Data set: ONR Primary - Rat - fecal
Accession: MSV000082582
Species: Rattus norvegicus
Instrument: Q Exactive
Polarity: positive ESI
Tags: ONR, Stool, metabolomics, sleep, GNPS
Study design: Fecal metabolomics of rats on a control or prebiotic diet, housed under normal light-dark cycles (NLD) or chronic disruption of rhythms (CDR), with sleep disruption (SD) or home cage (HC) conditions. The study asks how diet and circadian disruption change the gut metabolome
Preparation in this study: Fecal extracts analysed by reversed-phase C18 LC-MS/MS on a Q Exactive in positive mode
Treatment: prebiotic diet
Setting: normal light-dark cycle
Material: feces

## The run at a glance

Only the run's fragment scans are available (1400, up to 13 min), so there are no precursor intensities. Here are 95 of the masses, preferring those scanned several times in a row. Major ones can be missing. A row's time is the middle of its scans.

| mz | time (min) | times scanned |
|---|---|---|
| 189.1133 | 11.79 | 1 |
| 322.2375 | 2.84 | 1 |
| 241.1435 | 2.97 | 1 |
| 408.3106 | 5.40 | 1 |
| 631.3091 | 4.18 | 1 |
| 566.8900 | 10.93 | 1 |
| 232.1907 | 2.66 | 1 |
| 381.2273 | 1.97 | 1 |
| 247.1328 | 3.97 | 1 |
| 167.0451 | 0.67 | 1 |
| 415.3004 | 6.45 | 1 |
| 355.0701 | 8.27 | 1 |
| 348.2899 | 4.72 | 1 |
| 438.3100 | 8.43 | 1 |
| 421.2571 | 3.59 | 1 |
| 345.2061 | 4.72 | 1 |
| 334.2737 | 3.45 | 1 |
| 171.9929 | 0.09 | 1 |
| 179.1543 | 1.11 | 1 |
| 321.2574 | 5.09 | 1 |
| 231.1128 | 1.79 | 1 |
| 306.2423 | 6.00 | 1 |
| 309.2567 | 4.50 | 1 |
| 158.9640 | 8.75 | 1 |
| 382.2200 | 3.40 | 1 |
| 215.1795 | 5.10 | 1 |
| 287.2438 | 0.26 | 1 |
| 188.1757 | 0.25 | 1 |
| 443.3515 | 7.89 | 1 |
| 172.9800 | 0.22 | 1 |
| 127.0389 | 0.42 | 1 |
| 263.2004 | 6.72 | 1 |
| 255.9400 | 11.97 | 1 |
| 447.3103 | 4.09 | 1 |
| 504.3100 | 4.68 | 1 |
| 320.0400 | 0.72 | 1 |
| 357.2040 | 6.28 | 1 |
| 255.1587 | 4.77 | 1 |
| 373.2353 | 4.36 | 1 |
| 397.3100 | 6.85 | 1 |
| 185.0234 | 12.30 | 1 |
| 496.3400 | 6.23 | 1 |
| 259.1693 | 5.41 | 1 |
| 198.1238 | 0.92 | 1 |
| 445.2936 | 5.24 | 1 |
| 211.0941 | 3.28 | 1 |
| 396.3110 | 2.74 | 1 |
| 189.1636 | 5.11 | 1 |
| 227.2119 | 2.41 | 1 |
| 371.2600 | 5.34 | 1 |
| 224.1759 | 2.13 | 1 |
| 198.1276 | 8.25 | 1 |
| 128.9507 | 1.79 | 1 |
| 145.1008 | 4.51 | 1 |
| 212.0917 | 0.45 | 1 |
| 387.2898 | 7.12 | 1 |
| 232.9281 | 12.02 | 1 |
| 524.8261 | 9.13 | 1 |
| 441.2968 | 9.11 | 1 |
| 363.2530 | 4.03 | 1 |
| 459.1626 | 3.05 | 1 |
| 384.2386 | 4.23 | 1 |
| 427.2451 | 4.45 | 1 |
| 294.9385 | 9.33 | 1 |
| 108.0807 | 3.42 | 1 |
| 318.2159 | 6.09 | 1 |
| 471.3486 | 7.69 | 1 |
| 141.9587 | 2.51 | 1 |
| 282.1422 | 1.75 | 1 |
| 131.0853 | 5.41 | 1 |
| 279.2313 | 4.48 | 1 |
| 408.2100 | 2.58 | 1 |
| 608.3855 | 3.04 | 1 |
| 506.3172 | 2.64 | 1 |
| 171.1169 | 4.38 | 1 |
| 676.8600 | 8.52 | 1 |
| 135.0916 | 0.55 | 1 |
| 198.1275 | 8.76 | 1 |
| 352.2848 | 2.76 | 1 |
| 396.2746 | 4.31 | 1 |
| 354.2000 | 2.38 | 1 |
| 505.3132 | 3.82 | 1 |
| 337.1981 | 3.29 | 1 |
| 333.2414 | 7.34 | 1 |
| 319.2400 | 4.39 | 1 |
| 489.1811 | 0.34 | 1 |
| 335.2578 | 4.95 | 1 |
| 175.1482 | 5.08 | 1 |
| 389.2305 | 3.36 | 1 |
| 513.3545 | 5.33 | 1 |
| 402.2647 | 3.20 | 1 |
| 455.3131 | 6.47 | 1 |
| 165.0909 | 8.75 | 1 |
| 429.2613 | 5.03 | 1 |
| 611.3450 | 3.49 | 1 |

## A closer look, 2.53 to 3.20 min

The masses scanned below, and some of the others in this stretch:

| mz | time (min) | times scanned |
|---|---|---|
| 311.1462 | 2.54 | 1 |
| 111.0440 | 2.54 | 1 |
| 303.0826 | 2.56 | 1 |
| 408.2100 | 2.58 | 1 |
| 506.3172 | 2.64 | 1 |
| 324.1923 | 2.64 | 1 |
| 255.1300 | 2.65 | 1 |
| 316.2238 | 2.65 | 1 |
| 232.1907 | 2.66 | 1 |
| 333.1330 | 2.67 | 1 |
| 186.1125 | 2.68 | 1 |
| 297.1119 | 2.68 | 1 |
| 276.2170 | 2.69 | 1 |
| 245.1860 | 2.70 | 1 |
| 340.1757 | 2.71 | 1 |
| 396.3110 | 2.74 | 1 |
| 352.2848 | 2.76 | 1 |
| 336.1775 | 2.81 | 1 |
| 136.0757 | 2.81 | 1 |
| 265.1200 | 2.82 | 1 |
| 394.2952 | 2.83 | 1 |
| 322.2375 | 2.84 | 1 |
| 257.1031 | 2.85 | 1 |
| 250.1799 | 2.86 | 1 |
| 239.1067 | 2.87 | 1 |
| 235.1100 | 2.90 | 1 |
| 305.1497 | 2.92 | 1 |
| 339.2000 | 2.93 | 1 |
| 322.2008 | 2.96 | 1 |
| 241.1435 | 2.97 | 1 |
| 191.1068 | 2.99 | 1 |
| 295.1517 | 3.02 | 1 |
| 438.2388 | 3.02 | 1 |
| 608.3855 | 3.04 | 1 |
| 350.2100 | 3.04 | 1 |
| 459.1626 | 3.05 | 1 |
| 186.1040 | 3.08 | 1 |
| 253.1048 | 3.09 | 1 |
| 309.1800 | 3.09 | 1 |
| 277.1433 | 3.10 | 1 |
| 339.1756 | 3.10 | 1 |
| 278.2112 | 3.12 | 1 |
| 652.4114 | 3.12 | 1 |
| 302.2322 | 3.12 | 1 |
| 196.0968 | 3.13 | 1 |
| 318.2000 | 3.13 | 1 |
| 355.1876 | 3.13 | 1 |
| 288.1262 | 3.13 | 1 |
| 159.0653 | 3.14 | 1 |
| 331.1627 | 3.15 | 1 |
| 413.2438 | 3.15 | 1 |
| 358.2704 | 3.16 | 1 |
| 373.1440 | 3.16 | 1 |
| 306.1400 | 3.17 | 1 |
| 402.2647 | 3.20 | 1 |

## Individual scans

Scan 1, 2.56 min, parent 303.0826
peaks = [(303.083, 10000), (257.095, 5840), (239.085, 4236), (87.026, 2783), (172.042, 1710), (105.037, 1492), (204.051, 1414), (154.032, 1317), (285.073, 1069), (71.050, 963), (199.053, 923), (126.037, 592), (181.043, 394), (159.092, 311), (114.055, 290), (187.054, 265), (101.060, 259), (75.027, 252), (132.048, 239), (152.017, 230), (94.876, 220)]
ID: Tentative composition C12H19N2O3S2+. (p = 0.51).
Peak assignments: m/z 71.050 C4H7O+ | m/z 75.027 C3H7S+ | m/z 87.026 C4H7S+ | m/z 101.060 C5H9O2+ | m/z 105.037 C4H9OS+ (C8H10N2O2S lost) | m/z 114.055 C5H8NO2+ (C7H11NOS2 lost) | m/z 126.037 C6H8NS+ (C6H11NO3S lost) | m/z 132.048 C5H10NOS+ (C7H9NO2S lost) | m/z 154.032 C7H8NOS+ (C5H11NO2S lost) | m/z 159.092 C10H11N2+ | m/z 172.042 C7H10NO2S+ (C5H9NOS lost) | m/z 181.043 C8H9N2OS+ (C4H10O2S lost) | m/z 187.054 C7H11N2O2S+ (C5H8OS lost) | m/z 199.053 C8H11N2O2S+ (C4H8OS lost) | m/z 204.051 C8H14NOS2+ (C4H5NO2 lost) | m/z 239.085 C11H15N2O2S+ (CH4OS lost) | m/z 257.095 C11H17N2O3S+ (CH2S lost) | m/z 285.073 C12H17N2O2S2+ (H2O lost) | m/z 303.083 C12H19N2O3S2+ (precursor)

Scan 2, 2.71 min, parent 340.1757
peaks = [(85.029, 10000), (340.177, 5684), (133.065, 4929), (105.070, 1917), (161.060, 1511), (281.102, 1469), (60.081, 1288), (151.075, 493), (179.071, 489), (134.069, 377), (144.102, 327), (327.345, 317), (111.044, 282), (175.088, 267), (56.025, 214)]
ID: A weak lead: CAR 10:4;O2, C17H25NO6, [M+H]+. (p = 0.53).
Peak assignments: m/z 60.081 C3H10N+ | m/z 85.029 C4H5O2+ | m/z 105.070 C8H9+ | m/z 133.065 C9H9O+ | m/z 151.075 C9H11O2+ (C8H15NO4 lost) | m/z 161.060 C10H9O2+ (C7H17NO4 lost) | m/z 179.071 C10H11O3+ (C7H15NO3 lost) | m/z 281.102 C14H17O6+ (C3H9N lost) | m/z 340.177 C17H26NO6+ (precursor)

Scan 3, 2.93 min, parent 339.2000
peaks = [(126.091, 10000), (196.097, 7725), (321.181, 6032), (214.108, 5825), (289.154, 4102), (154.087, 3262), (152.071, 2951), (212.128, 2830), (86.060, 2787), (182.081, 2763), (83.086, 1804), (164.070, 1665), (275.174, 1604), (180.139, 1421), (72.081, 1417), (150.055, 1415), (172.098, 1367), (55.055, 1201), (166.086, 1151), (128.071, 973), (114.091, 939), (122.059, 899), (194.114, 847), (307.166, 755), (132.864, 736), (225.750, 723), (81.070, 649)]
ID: Low-mass fragments fit 172.098 C8H14NO3+, 154.087 C8H12NO2+, 128.071 C6H10NO2+, 126.091 C7H12NO+, 114.091 C6H12NO+, 86.060 C4H8NO+, 83.086 C6H11+, 81.070 C6H9+, 72.081 C4H10N+, 55.055 C4H7+.

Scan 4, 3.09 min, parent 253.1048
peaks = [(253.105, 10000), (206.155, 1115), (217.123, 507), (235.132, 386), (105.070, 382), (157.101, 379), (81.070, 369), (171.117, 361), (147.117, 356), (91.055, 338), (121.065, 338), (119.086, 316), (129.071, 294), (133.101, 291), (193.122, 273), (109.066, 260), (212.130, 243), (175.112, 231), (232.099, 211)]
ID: Tentative composition C11H18NaO5+. Another ion of the same compound would help confirm this.

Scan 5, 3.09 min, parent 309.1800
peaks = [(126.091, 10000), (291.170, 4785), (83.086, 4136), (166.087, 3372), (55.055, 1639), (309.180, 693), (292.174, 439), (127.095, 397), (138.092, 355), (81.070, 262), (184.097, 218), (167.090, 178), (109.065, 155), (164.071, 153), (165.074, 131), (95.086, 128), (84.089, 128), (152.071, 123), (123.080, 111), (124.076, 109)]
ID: Mass differences fit H2O to 291.170. Tentative formulas, best first: C16H25N2O4+, score 0.89. The first would be C16H24N2O4 as [M+H]+. Under C16H25N2O4+: peaks explained: 291.170 C16H23N2O3+, 166.087 C9H12NO2+, 126.091 C7H12NO+, 83.086 C6H11+, 55.055 C4H7+.

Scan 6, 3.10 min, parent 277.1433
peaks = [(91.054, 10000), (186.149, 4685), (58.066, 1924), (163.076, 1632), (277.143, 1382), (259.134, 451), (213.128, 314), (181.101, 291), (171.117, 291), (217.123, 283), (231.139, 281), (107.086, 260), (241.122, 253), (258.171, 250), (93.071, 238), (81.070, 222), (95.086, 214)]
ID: The ion is C16H21O4+. A better scan would help confirm this. (p = 0.93).
Peak assignments: m/z 91.054 C7H7+ (C9H14O4 lost) | m/z 163.076 C10H11O2+ (C6H10O2 lost) | m/z 259.134 C16H19O3+ (H2O lost) | m/z 277.143 C16H21O4+ (precursor)

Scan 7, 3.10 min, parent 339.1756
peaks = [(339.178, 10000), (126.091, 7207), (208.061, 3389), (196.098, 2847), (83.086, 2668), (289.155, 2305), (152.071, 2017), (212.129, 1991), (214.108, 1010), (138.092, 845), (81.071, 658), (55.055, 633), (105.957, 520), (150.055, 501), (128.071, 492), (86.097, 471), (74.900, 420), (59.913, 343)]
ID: Low-mass fragments fit 152.071 C8H10NO2+, 138.092 C8H12NO+, 128.071 C6H10NO2+, 126.091 C7H12NO+, 83.086 C6H11+, 81.071 C6H9+, 55.055 C4H7+.

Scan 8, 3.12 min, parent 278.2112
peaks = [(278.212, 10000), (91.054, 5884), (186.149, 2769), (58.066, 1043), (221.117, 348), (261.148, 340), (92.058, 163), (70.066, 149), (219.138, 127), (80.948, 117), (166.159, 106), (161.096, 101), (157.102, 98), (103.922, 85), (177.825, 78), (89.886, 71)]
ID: C17H28NO2+; most likely C17H28NO2 as [M]+. No structure assigned. (p = 0.90). Likely class: Benzene and substituted derivatives.
Chance of each structure for C17H28NO2 [M]+: C[N+](C)(CCCCCCCC(=O)O)Cc1ccccc1 (in silico) 0.24 | none of these 0.76
Peak assignments: m/z 58.066 C3H8N+ | m/z 91.054 C7H7+ (C10H21NO2 lost) | m/z 186.149 C10H20NO2+ (C7H8 lost) | m/z 278.212 C17H28NO2+ (precursor)

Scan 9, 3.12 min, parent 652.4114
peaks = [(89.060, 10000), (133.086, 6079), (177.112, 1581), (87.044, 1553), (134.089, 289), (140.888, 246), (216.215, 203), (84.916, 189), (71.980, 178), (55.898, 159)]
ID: [M+NH4]+ of C28H58O15, probably HO-PEG14-OH, OCCOCCOCCOCCOCCOCCOCCOCCOCCOCCOCCOCCOCCOCCO. (p = 0.86). Likely class: Organooxygen compounds.
Chance of each structure for C28H58O15 [M+NH4]+: HO-PEG14-OH, OCCOCCOCCOCCOCCOCCOCCOCCOCCOCCOCCOCCOCCOCCO 0.86 | none of these 0.14
Peak assignments: m/z 87.044 C4H7O2+ | m/z 89.060 C4H9O2+ (piece *CCOCCO) | m/z 133.086 C6H13O3+ (piece *CCOCCOCCO) | m/z 177.112 C8H17O4+ (piece *CCOCCOCCOCCO)

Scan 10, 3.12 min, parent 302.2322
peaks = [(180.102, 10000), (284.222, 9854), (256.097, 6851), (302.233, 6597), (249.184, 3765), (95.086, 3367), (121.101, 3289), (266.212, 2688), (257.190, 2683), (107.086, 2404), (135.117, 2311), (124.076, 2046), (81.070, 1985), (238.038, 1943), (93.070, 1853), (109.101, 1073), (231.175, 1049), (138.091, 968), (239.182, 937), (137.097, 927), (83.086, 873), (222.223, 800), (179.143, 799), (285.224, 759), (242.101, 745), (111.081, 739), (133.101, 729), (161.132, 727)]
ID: Tentative composition C16H32NO4+. (p = 0.78).
Peak assignments: m/z 81.070 C6H9+ | m/z 83.086 C6H11+ | m/z 93.070 C7H9+ | m/z 95.086 C7H11+ | m/z 107.086 C8H11+ | m/z 109.101 C8H13+ (C8H19NO4 lost) | m/z 111.081 C7H11O+ (C9H21NO3 lost) | m/z 121.101 C9H13+ | m/z 124.076 C7H10NO+ | m/z 133.101 C10H13+ | m/z 135.117 C10H15+ | m/z 137.097 C9H13O+ | m/z 138.091 C8H12NO+ | m/z 161.132 C12H17+ | m/z 222.223 C15H28N+ (CH4O4 lost) | m/z 231.175 C16H23O+ | m/z 249.184 C16H25O2+ (2 H2O + NH3 lost) | m/z 266.212 C16H28NO2+ (2 H2O lost) | m/z 284.222 C16H30NO3+ (H2O lost) | m/z 302.233 C16H32NO4+ (precursor)

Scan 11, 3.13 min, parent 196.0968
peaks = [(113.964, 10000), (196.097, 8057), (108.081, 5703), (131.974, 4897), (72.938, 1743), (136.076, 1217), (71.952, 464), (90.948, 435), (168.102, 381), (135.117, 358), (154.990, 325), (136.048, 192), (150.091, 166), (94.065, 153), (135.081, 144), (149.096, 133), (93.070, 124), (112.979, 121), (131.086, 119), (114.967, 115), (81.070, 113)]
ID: Tentative composition C10H14NO3+. Much of the strong signal is not assigned to this ion.

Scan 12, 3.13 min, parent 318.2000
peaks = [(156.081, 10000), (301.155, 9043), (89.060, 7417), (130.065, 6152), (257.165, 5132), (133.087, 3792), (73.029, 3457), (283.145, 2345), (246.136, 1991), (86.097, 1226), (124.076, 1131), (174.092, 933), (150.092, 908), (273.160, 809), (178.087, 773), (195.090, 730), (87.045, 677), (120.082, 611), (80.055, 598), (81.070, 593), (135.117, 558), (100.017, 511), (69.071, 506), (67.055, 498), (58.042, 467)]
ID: Low-mass fragments fit 156.081 C11H10N+, 135.117 C10H15+, 133.087 C6H13O3+, 130.065 C9H8N+, 89.060 C4H9O2+, 87.045 C4H7O2+, 86.097 C5H12N+, 81.070 C6H9+, 73.029 C3H5O2+, 69.071 C5H9+. Often a marker: 133.087 (polyethylene glycol unit), 130.065 (indole methylene), 89.060 (polyethylene glycol unit); isomers are possible.

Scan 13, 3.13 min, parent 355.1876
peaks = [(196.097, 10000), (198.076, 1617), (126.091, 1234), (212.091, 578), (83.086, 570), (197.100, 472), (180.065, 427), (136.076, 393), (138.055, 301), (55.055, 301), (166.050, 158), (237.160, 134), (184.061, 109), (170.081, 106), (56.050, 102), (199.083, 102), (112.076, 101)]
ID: Low-mass fragments fit 126.091 C7H12NO+, 83.086 C6H11+. Tentative formulas, best first: C17H27N2O6+, score 0.10.

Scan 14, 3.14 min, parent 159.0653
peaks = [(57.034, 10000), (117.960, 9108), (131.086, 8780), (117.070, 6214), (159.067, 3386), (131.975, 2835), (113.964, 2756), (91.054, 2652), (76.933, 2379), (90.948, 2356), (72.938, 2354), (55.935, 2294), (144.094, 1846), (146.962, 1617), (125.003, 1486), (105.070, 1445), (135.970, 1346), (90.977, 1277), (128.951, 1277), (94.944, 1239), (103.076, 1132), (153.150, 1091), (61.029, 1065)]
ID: Tentative composition C7H11O4+. A better scan would help confirm this.

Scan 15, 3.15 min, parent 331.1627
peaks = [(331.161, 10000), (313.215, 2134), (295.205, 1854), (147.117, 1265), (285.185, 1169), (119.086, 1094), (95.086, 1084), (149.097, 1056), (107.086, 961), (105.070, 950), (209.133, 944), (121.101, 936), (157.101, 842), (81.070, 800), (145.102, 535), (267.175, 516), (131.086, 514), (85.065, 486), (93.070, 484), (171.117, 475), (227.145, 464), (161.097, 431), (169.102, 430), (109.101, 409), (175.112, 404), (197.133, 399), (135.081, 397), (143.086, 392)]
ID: C16H24N2NaO4+; most likely C16H24N2O4 as [M+Na]+. No structure assigned. A better scan would help confirm this. (p = 0.71).
Peak assignments: m/z 81.070 C6H9+ | m/z 85.065 C5H9O+ | m/z 93.070 C7H9+ | m/z 95.086 C7H11+ | m/z 105.070 C8H9+ | m/z 107.086 C8H11+ | m/z 109.101 C8H13+ | m/z 119.086 C9H11+ | m/z 121.101 C9H13+ | m/z 131.086 C10H11+ | m/z 135.081 C9H11O+ (C7H13N2NaO3 lost) | m/z 143.086 C11H11+ (C5H13N2NaO4 lost) | m/z 145.102 C11H13+ (C5H11N2NaO4 lost) | m/z 147.117 C11H15+ (C5H9N2NaO4 lost) | m/z 149.097 C10H13O+ (C6H11N2NaO3 lost) | m/z 157.101 C12H13+ (C4H11N2NaO4 lost) | m/z 161.097 C11H13O+ (C5H11N2NaO3 lost) | m/z 169.102 C13H13+ | m/z 171.117 C13H15+ (C3H9N2NaO4 lost) | m/z 175.112 C12H15O+ (C4H9N2NaO3 lost) | m/z 197.133 C15H17+ | m/z 331.161 C16H24N2NaO4+ (precursor)

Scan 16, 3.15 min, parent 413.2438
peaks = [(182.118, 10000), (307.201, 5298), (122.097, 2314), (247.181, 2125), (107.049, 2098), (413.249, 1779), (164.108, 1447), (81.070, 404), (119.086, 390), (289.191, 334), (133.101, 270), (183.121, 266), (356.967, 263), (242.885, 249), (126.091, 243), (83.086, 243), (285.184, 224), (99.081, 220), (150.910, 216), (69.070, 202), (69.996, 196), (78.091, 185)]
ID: Tentative composition C24H33N2O4+. (p = 0.79).
Peak assignments: m/z 81.070 C6H9+ | m/z 107.049 C7H7O+ | m/z 122.097 C8H12N+ | m/z 164.108 C10H14NO+ | m/z 182.118 C10H16NO2+ | m/z 247.181 C15H23N2O+ (C9H10O3 lost) | m/z 307.201 C17H27N2O3+ (C7H6O lost)

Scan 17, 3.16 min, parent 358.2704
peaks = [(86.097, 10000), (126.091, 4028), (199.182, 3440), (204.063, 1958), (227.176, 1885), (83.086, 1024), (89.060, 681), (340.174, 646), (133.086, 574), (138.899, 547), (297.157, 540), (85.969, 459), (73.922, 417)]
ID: C18H36N3O4+; most likely C18H35N3O4 as [M+H]+. No structure assigned. (p = 0.97).
Chance of each structure for C18H35N3O4 [M+H]+: Leu-leu-leu, CC(C)CC(N)C(=O)NC(CC(C)C)C(=O)NC(CC(C)C)C(=O)O 0.17 | none of these 0.83
Peak assignments: m/z 83.086 C6H11+ | m/z 86.097 C5H12N+ | m/z 126.091 C7H12NO+ | m/z 227.176 C12H23N2O2+ (C6H13NO2 lost)

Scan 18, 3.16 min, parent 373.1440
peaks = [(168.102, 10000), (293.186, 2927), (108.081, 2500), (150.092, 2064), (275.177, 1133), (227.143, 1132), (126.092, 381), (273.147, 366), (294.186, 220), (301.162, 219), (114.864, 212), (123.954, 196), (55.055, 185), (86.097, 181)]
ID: Low-mass fragments fit 150.092 C9H12NO+, 108.081 C7H10N+. Tentative formulas, best first: C18H27Cl2N2O2+, score 0.09.

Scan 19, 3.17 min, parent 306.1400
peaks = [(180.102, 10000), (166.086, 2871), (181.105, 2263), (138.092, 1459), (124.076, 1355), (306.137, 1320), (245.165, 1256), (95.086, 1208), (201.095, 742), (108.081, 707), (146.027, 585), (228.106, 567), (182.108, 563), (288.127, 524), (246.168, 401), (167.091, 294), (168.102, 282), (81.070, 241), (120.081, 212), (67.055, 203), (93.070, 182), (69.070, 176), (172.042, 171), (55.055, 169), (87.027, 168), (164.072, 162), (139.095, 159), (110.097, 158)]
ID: Low-mass fragments fit 95.086 C7H11+.

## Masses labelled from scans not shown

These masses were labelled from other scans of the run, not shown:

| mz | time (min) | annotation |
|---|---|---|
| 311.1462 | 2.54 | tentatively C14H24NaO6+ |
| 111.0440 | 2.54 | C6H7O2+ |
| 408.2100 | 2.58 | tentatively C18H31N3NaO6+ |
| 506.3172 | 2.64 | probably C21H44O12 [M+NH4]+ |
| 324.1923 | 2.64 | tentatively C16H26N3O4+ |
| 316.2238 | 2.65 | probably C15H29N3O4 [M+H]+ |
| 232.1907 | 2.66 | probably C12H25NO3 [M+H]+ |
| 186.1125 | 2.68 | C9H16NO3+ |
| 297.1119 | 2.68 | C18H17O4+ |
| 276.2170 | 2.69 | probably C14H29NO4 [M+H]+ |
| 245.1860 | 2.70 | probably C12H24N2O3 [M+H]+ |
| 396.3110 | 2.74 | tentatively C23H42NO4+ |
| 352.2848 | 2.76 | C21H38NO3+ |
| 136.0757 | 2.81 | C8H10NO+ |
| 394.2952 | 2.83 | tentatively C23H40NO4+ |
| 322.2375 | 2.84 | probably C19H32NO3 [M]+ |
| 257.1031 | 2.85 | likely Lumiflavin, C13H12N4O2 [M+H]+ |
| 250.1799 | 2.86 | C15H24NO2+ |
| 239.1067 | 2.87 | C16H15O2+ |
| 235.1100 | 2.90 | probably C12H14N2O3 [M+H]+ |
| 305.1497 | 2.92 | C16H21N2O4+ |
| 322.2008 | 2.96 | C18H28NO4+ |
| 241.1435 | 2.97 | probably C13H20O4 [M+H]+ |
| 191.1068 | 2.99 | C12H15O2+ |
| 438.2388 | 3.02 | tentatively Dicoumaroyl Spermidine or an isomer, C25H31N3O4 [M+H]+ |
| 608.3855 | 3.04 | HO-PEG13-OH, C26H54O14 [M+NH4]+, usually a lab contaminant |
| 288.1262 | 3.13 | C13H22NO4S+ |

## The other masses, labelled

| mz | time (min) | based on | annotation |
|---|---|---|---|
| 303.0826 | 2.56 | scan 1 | tentatively C12H19N2O3S2+ |
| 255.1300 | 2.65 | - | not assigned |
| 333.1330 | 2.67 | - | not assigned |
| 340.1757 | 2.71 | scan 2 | tentatively CAR 10:4;O2, C17H25NO6 [M+H]+ |
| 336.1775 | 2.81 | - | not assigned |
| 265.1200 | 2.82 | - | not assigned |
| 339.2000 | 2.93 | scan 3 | not assigned |
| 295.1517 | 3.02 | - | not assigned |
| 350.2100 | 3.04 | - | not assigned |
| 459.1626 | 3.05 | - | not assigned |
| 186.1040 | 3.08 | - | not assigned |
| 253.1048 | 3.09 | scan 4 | tentatively C11H18NaO5+ |
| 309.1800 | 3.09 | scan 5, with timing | probably [M+H]+ of the molecule that gives 331.1627 (C16H24N2O4) |
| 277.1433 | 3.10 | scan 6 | probably C16H21O4+ |
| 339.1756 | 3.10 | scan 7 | not assigned |
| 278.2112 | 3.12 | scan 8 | probably C17H28NO2 [M]+ |
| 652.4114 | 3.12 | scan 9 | likely HO-PEG14-OH, C28H58O15 [M+NH4]+, usually a lab contaminant |
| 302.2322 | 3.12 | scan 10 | tentatively C16H32NO4+ |
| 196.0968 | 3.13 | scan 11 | tentatively C10H14NO3+ (the spectrum may be mixed) |
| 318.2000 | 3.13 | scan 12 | not assigned |
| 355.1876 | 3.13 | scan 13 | not assigned |
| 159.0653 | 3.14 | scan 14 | tentatively C7H11O4+ |
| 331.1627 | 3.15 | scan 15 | probably C16H24N2O4 [M+Na]+ |
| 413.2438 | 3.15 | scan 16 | tentatively C24H33N2O4+ |
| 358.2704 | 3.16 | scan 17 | probably C18H35N3O4 [M+H]+ |
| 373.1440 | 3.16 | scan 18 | not assigned |
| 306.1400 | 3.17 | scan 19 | not assigned |
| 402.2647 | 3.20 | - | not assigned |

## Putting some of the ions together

- At 3.15 min, 2 masses probably come from one molecule, C16H24N2O4: 331.1627 [M+Na]+ and 309.1800 [M+H]+.